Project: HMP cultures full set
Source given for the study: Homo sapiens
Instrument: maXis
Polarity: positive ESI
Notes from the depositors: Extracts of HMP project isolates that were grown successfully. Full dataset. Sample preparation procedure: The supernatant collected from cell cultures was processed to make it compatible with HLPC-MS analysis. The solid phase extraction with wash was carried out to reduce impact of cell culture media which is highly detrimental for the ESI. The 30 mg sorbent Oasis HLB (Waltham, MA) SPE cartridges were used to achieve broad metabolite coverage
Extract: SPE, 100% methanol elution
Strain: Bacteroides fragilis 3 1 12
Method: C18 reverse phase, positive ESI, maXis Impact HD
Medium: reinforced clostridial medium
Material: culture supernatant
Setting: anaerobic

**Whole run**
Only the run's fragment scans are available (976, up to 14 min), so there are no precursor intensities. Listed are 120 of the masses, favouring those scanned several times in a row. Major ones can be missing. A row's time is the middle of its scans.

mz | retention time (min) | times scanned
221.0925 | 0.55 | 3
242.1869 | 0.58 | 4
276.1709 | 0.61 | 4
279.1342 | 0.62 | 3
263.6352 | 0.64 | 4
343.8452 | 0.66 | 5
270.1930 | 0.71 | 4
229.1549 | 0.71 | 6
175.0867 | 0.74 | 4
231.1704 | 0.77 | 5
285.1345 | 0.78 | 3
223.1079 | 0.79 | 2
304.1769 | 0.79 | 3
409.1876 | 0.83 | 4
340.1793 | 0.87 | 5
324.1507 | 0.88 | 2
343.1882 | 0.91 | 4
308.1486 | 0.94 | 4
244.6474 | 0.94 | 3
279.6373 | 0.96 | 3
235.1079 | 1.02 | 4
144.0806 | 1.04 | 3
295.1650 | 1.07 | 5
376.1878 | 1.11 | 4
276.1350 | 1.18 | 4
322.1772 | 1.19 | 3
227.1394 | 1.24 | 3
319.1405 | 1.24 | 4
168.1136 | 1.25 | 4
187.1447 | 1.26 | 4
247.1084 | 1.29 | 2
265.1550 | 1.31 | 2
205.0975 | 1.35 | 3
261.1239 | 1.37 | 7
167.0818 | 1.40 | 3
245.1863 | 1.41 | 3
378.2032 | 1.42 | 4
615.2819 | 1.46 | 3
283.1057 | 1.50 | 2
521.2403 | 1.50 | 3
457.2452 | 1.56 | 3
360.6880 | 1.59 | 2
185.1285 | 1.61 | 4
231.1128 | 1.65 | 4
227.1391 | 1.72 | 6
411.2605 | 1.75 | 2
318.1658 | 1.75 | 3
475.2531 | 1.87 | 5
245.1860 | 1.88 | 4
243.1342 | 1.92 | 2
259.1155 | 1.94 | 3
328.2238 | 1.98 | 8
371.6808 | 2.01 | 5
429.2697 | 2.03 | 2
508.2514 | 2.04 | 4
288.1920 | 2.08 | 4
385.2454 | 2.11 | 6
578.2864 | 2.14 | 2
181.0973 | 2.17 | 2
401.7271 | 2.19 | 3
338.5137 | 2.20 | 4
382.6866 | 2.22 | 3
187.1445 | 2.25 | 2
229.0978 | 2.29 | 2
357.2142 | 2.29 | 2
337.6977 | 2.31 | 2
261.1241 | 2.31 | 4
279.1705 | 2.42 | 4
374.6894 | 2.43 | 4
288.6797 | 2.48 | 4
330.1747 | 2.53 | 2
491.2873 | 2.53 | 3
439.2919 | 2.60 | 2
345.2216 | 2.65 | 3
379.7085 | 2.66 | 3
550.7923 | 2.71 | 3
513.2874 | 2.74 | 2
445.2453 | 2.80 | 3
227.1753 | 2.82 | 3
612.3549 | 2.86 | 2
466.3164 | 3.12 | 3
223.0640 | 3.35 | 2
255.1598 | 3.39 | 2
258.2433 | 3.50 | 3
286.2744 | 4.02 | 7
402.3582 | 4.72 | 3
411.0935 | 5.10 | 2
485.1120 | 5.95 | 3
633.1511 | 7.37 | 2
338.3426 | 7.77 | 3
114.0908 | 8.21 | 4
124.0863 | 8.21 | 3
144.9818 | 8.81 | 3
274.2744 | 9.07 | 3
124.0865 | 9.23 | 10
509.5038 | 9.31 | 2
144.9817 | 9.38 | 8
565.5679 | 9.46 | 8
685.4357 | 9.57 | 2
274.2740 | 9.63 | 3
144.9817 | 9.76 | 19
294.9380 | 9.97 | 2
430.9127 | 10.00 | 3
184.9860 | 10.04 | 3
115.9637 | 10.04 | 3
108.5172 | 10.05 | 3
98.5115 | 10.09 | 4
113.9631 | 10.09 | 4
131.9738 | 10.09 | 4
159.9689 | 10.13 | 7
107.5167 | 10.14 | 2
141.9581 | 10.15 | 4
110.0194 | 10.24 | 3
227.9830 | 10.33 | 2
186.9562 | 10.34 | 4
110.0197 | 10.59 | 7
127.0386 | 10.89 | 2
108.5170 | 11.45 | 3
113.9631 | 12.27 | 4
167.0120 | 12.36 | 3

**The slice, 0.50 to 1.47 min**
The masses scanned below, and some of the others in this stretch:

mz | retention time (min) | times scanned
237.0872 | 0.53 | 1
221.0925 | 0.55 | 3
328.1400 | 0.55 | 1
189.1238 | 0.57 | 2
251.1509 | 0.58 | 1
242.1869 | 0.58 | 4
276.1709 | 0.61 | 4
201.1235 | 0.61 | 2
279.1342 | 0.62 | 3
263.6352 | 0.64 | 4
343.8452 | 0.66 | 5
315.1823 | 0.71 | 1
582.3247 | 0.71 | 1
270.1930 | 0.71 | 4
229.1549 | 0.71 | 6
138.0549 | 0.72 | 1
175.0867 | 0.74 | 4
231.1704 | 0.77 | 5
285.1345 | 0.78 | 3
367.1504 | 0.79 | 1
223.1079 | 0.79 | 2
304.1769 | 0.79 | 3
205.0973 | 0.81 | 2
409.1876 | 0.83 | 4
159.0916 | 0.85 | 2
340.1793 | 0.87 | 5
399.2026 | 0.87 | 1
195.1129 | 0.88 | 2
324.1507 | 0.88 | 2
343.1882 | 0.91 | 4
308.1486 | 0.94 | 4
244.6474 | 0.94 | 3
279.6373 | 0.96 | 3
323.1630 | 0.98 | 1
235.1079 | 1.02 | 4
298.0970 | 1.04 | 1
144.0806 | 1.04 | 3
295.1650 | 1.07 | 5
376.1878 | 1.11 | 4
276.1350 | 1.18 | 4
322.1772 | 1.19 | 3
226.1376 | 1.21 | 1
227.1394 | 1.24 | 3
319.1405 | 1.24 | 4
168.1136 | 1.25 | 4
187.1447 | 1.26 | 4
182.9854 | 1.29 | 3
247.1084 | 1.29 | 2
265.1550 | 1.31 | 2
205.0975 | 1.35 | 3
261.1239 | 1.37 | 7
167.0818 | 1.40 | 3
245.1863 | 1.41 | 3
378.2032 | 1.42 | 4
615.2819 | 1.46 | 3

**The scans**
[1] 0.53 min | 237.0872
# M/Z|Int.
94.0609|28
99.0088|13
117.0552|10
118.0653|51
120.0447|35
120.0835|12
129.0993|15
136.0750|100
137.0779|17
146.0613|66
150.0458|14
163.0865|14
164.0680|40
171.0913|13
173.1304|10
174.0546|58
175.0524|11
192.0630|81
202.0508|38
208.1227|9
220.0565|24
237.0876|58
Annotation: Likely calcium adduct ion: CaC7H19NO5+. Estimated probability 0.56.

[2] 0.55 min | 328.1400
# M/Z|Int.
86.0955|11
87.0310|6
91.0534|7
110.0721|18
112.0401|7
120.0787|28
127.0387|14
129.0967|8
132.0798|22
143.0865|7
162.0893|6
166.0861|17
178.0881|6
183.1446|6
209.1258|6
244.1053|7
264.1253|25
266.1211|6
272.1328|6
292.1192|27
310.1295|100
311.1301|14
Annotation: Likely formula C15H21NO7 ([M+H]+, ion C15H22NO7+). Estimated probability 0.84.
Fragment ions: 86.0955 = C5H12N+; 91.0534 = C7H7+; 112.0401 = C5H6NO2+; 127.0387 = C6H7O3+; 132.0798 = C9H10N+; 166.0861 = C9H12NO2+; 292.1192 = C15H18NO5+ loss of 2 H2O; 310.1295 = C15H20NO6+ loss of H2O

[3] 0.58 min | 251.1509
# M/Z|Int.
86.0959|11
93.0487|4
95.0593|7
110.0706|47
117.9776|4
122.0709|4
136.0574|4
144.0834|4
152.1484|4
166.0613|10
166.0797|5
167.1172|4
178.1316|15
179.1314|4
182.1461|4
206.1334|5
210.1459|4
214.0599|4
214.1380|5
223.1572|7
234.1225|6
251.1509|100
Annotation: Likely formula C12H18N4O2 ([M+H]+, ion C12H19N4O2+). Estimated probability 0.83.
Fragment ions: 86.0959 = C5H12N+; 95.0593 = C5H7N2+; 110.0706 = C5H8N3+; 122.0709 = C6H8N3+; 166.0613 = C7H8N3O2+ loss of C5H11N; 167.1172 = C9H15N2O+ loss of C3H4N2O; 234.1225 = C12H16N3O2+ loss of NH3; 251.1509 = C12H19N4O2+ precursor

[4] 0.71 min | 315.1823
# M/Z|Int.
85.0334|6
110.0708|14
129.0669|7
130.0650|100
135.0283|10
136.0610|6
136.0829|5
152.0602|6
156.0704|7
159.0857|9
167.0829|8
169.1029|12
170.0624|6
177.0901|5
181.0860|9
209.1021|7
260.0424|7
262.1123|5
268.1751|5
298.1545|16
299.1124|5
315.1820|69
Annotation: Likely formula C17H22N4O2 ([M+H]+, ion C17H23N4O2+). A better scan would help confirm this. Estimated probability 0.77.
Fragment ions: 110.0708 = C5H8N3+; 130.0650 = C9H8N+; 177.0901 = C11H13O2+; 209.1021 = C9H13N4O2+; 298.1545 = C17H20N3O2+ loss of NH3; 315.1820 = C17H23N4O2+ precursor

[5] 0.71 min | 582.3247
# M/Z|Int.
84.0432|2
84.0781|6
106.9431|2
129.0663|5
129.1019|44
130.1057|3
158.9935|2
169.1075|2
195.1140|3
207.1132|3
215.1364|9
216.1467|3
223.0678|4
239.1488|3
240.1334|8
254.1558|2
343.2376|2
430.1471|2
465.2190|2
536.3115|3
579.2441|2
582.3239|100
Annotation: Likely formula C26H43N7O8 ([M+H]+, ion C26H44N7O8+). A better scan would help confirm this. Estimated probability 0.91.
Fragment ions: 84.0432 = C4H6NO+; 129.0663 = C5H9N2O2+; 129.1019 = C6H13N2O+; 169.1075 = C7H13N4O+; 207.1132 = C11H15N2O2+; 240.1334 = C11H18N3O3+; 343.2376 = C21H31N2O2+; 465.2190 = C23H33N2O8+; 582.3239 = C26H44N7O8+ precursor

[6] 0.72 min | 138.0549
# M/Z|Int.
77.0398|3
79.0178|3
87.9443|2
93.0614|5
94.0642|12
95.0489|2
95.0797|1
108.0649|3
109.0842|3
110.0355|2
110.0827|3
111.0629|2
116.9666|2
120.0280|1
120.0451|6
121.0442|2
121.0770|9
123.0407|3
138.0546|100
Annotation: Ion formula C7H8NO2+; adduct and structure open.

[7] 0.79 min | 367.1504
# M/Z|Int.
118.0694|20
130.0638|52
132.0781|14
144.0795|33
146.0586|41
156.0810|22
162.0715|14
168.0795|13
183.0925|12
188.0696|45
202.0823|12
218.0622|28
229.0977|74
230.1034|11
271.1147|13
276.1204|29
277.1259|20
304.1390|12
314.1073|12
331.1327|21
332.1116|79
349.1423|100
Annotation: Ion formula C17H23N2O7+; adduct and structure open. Estimated probability 1.00.
Fragment ions: 130.0638 = C9H8N+; 144.0795 = C10H10N+; 146.0586 = C9H8NO+; 156.0810 = C11H10N+; 168.0795 = C12H10N+; 183.0925 = C12H11N2+; 188.0696 = C11H10NO2+; 229.0977 = C13H13N2O2+; 271.1147 = C13H19O6+ loss of C4H4N2O; 276.1204 = C15H18NO4+ loss of C2H5NO3; 332.1116 = C17H18NO6+ loss of H2O + NH3

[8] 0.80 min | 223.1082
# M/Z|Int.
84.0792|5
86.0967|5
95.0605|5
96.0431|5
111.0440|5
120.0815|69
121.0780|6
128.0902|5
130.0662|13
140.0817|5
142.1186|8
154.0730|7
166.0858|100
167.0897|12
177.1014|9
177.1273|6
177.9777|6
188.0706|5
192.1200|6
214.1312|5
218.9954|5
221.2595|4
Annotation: Likely Glycyl-phenylalanine, NCC(=O)NC(Cc1ccccc1)C(=O)O or a close isomer (C11H14N2O3, [M+H]+). Estimated probability 0.88.
Fragment ions: 86.0967 = C5H12N+; 95.0605 = C5H7N2+; 96.0431 = C5H6NO+; 111.0440 = C6H7O2+; 120.0815 = C8H10N+; 166.0858 = C9H12NO2+ loss of C2H3NO; 177.1014 = C10H13N2O+ loss of CH2O2; 188.0706 = C11H10NO2+ loss of H2O + NH3

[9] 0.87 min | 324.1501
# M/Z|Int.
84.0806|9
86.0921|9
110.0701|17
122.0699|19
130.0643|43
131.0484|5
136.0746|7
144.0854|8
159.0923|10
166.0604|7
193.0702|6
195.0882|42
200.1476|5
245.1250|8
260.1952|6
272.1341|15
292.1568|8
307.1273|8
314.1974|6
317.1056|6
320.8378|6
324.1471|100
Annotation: Losses from the precursor: C6H12O6 to 144.0854. By mass alone: 130.0643 C9H8N+, 84.0806 C5H10N+. Possible markers: 130.0643 (indole methylene), 84.0806 (lysine or pipecolate immonium).

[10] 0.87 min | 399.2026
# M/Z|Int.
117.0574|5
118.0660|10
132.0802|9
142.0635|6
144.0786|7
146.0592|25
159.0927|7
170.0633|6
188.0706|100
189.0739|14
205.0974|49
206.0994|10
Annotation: By mass alone: 132.0802 C9H10N+, 118.0660 C8H8N+.

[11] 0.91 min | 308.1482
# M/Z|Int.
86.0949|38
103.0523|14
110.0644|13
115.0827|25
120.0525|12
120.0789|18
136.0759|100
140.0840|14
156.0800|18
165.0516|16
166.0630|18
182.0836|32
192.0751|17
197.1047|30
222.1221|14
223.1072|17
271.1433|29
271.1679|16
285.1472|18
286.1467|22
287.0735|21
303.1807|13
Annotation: Ion formula C16H22NO5+; adduct and structure open. A better scan would help confirm this.

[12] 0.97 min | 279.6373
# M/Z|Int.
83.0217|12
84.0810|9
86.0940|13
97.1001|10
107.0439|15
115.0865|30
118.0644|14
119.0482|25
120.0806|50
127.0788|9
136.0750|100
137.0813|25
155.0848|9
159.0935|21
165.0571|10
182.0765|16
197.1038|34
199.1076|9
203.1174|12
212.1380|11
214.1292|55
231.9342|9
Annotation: No confident match or formula.

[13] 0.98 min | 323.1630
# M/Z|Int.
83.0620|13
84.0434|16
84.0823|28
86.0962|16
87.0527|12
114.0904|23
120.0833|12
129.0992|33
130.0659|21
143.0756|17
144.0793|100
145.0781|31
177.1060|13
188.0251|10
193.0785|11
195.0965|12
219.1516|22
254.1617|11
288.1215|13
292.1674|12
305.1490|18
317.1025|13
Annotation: Losses from the precursor: C6H10O4 to 177.1060, C8H13NO5 to 120.0833. By mass alone: 130.0659 C9H8N+, 86.0962 C5H12N+. Possible markers: 130.0659 (indole methylene), 86.0962 (leucine or isoleucine immonium).

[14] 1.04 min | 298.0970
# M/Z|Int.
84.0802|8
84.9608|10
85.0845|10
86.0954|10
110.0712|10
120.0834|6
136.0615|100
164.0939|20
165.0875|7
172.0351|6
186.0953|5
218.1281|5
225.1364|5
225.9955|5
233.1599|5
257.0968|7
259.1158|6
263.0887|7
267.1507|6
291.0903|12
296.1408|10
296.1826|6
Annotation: Tentative composition C11H16N5O3S+. Estimated probability 0.60.
Fragment ions: 84.0802 = C5H10N+; 86.0954 = C5H12N+; 110.0712 = C5H8N3+; 136.0615 = C5H6N5+; 164.0939 = C9H12N2O+•; 186.0953 = C9H16NOS+

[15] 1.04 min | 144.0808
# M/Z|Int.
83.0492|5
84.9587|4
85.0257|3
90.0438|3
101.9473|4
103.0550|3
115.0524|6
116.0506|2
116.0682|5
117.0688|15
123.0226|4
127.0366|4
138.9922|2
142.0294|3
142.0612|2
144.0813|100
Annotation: Tentative composition C10H10N+.

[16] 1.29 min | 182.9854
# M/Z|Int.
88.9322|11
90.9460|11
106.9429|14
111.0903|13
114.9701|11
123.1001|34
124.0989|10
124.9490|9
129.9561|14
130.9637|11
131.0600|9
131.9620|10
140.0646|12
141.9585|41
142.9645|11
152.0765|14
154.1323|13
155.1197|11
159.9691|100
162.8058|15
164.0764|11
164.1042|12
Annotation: Likely inorganic or metal-containing ion. A better scan would help confirm this. Estimated probability 0.72.

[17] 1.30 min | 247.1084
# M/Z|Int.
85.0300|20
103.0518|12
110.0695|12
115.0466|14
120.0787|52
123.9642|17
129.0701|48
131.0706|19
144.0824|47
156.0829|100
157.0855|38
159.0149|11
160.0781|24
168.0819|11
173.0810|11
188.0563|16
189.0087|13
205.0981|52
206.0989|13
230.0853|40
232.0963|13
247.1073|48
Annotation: Likely formula C13H14N2O3 ([M+H]+, ion C13H15N2O3+).

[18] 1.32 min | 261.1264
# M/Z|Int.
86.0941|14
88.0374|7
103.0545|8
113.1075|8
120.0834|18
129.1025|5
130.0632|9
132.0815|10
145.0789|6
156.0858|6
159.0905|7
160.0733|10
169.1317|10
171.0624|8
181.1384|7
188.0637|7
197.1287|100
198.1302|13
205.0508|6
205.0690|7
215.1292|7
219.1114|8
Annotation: Likely formula C11H20N2O3S ([M+H]+, ion C11H21N2O3S+). A better scan would help confirm this. Estimated probability 0.80.
Fragment ions: 103.0545 = C8H7+; 113.1075 = C6H13N2+; 120.0834 = C5H14NS+; 129.1025 = C6H13N2O+; 132.0815 = C9H10N+; 145.0789 = C6H13N2S+; 159.0905 = C10H11N2+; 169.1317 = C9H17N2O+ loss of C2H4O2S; 197.1287 = C10H17N2O2+ loss of CH4OS

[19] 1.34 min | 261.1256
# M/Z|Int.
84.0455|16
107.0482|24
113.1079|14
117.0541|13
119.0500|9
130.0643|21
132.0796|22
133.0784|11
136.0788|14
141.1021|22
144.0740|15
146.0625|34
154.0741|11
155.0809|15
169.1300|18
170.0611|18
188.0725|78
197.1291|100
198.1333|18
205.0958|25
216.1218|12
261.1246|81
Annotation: Likely formula C11H20N2O3S ([M+H]+, ion C11H21N2O3S+). Estimated probability 0.80.
Fragment ions: 107.0482 = C7H7O+; 113.1079 = C6H13N2+; 117.0541 = C5H9O3+; 119.0500 = C8H7O+; 130.0643 = C9H8N+; 132.0796 = C9H10N+; 133.0784 = C5H13N2S+; 136.0788 = C5H14NOS+; 141.1021 = C7H13N2O+; 146.0625 = C6H12NOS+; 154.0741 = C7H10N2O2+•; 155.0809 = C7H11N2O2+; 188.0725 = C8H14NO2S+ loss of C3H7NO; 197.1291 = C10H17N2O2+ loss of CH4OS; 261.1246 = C11H21N2O3S+ precursor

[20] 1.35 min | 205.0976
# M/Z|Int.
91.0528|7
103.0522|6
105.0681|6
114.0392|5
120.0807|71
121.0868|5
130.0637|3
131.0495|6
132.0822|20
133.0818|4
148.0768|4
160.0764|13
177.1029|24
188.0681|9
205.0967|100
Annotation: Likely formula C11H12N2O2 ([M+H]+, ion C11H13N2O2+). A better scan would help confirm this. Estimated probability 0.92.
Chance of each structure for C11H12N2O2 [M+H]+: O=C1CNC(=O)C(Cc2ccccc2)N1 0.38; 5-benzyl-1,3-diazinane-4,6-dione, O=C1NCNC(=O)C1Cc1ccccc1 0.03; none of these 0.59
Fragment ions: 91.0528 = C7H7+; 120.0807 = C8H10N+ loss of C3H3NO2; 130.0637 = C9H8N+ loss of C2H5NO2; 131.0495 = C9H7O+ loss of C2H6N2O; 160.0764 = C10H10NO+ loss of CH3NO; 177.1029 = C10H13N2O+ loss of CO; 205.0967 = C11H13N2O2+ precursor

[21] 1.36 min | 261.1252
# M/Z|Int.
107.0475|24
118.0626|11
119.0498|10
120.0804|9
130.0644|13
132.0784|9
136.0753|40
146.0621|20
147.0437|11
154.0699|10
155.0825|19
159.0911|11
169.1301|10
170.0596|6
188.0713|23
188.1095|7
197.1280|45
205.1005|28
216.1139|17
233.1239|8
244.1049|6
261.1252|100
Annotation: Not annotated.

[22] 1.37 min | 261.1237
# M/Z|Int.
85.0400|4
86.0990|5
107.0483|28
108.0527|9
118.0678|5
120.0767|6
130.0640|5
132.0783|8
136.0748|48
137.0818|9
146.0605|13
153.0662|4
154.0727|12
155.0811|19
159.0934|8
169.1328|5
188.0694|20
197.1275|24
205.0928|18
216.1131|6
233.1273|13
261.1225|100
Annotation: Likely cyclo(tyrosyl-prolyl), O=C1NC(Cc2ccc(O)cc2)C(=O)N2CCCC12 or a close isomer (C14H16N2O3, [M+H]+). Estimated probability 0.77.
Fragment ions: 85.0400 = C3H5N2O+; 107.0483 = C7H7O+; 130.0640 = C9H8N+; 136.0748 = C8H10NO+; 146.0605 = C9H8NO+; 153.0662 = C7H9N2O2+; 154.0727 = C7H10N2O2+•; 155.0811 = C7H11N2O2+; 188.0694 = C11H10NO2+ loss of C3H7NO; 233.1273 = C13H17N2O2+ loss of CO; 261.1225 = C14H17N2O3+ precursor

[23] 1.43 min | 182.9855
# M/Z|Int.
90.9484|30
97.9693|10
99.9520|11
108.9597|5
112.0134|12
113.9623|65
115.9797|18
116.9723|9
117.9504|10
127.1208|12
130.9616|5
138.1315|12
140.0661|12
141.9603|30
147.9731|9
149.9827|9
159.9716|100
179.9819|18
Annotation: Likely inorganic or metal-containing ion. A better scan would help confirm this. Estimated probability 0.76.

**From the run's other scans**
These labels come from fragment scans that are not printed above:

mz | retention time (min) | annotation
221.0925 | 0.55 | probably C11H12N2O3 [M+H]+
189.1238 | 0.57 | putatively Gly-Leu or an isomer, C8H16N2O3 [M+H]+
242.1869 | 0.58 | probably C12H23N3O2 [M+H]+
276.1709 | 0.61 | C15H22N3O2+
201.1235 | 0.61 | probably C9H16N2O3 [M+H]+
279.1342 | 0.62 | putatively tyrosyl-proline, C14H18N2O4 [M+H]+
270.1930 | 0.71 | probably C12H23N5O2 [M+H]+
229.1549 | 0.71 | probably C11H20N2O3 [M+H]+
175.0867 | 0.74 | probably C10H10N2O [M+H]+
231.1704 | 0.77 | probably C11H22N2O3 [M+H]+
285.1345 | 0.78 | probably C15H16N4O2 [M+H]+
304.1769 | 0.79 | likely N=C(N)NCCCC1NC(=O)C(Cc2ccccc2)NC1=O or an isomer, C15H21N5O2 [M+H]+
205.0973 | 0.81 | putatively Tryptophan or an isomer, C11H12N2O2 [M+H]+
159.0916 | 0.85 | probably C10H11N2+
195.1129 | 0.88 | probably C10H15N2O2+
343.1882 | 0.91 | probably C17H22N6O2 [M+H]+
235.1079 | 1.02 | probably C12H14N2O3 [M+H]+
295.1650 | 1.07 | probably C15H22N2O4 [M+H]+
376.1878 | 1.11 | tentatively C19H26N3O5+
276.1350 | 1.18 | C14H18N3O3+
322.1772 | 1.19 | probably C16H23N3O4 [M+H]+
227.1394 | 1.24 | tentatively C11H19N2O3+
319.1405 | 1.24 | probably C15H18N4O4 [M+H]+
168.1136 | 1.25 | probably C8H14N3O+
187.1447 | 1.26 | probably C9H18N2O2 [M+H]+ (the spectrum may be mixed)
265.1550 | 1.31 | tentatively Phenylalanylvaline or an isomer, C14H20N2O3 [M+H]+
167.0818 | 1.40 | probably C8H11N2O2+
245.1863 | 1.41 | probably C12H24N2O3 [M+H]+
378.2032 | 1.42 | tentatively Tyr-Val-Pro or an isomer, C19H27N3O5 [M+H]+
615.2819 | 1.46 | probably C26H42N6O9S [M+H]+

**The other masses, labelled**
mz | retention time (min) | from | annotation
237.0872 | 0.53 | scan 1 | probably a calcium adduct ion
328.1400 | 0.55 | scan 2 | probably C15H21NO7 [M+H]+
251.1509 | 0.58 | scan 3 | probably C12H18N4O2 [M+H]+
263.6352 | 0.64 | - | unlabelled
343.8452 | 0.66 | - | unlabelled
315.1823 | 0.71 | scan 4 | probably C17H22N4O2 [M+H]+
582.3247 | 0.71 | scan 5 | probably C26H43N7O8 [M+H]+
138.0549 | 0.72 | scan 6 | probably C7H8NO2+
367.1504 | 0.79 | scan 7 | C17H23N2O7+
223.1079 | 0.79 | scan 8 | likely Glycyl-phenylalanine or an isomer, C11H14N2O3 [M+H]+
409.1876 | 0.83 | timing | probably [2M+H]+ of the molecule that gives 205.0973 (putatively Tryptophan or an isomer)
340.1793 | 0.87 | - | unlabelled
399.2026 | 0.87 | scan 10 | unlabelled
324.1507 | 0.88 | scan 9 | unlabelled
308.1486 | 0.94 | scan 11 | probably C16H22NO5+
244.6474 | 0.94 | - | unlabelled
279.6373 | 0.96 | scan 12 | unlabelled
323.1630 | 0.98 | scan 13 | unlabelled
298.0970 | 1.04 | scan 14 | tentatively C11H16N5O3S+
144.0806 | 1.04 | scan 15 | tentatively C10H10N+
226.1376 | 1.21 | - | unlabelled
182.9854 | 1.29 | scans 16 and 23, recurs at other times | probably an inorganic or metal-containing ion (perhaps background, or a peak's tail)
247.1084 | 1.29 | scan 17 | probably C13H14N2O3 [M+H]+
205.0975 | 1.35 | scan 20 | probably C11H12N2O2 [M+H]+
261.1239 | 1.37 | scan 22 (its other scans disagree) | likely cyclo(tyrosyl-prolyl) or an isomer, C14H16N2O3 [M+H]+

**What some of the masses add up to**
- At 0.81 min, 2 masses probably come from one molecule, putatively Tryptophan or an isomer (C11H12N2O2): 205.0973 [M+H]+ and 409.1876 [2M+H]+.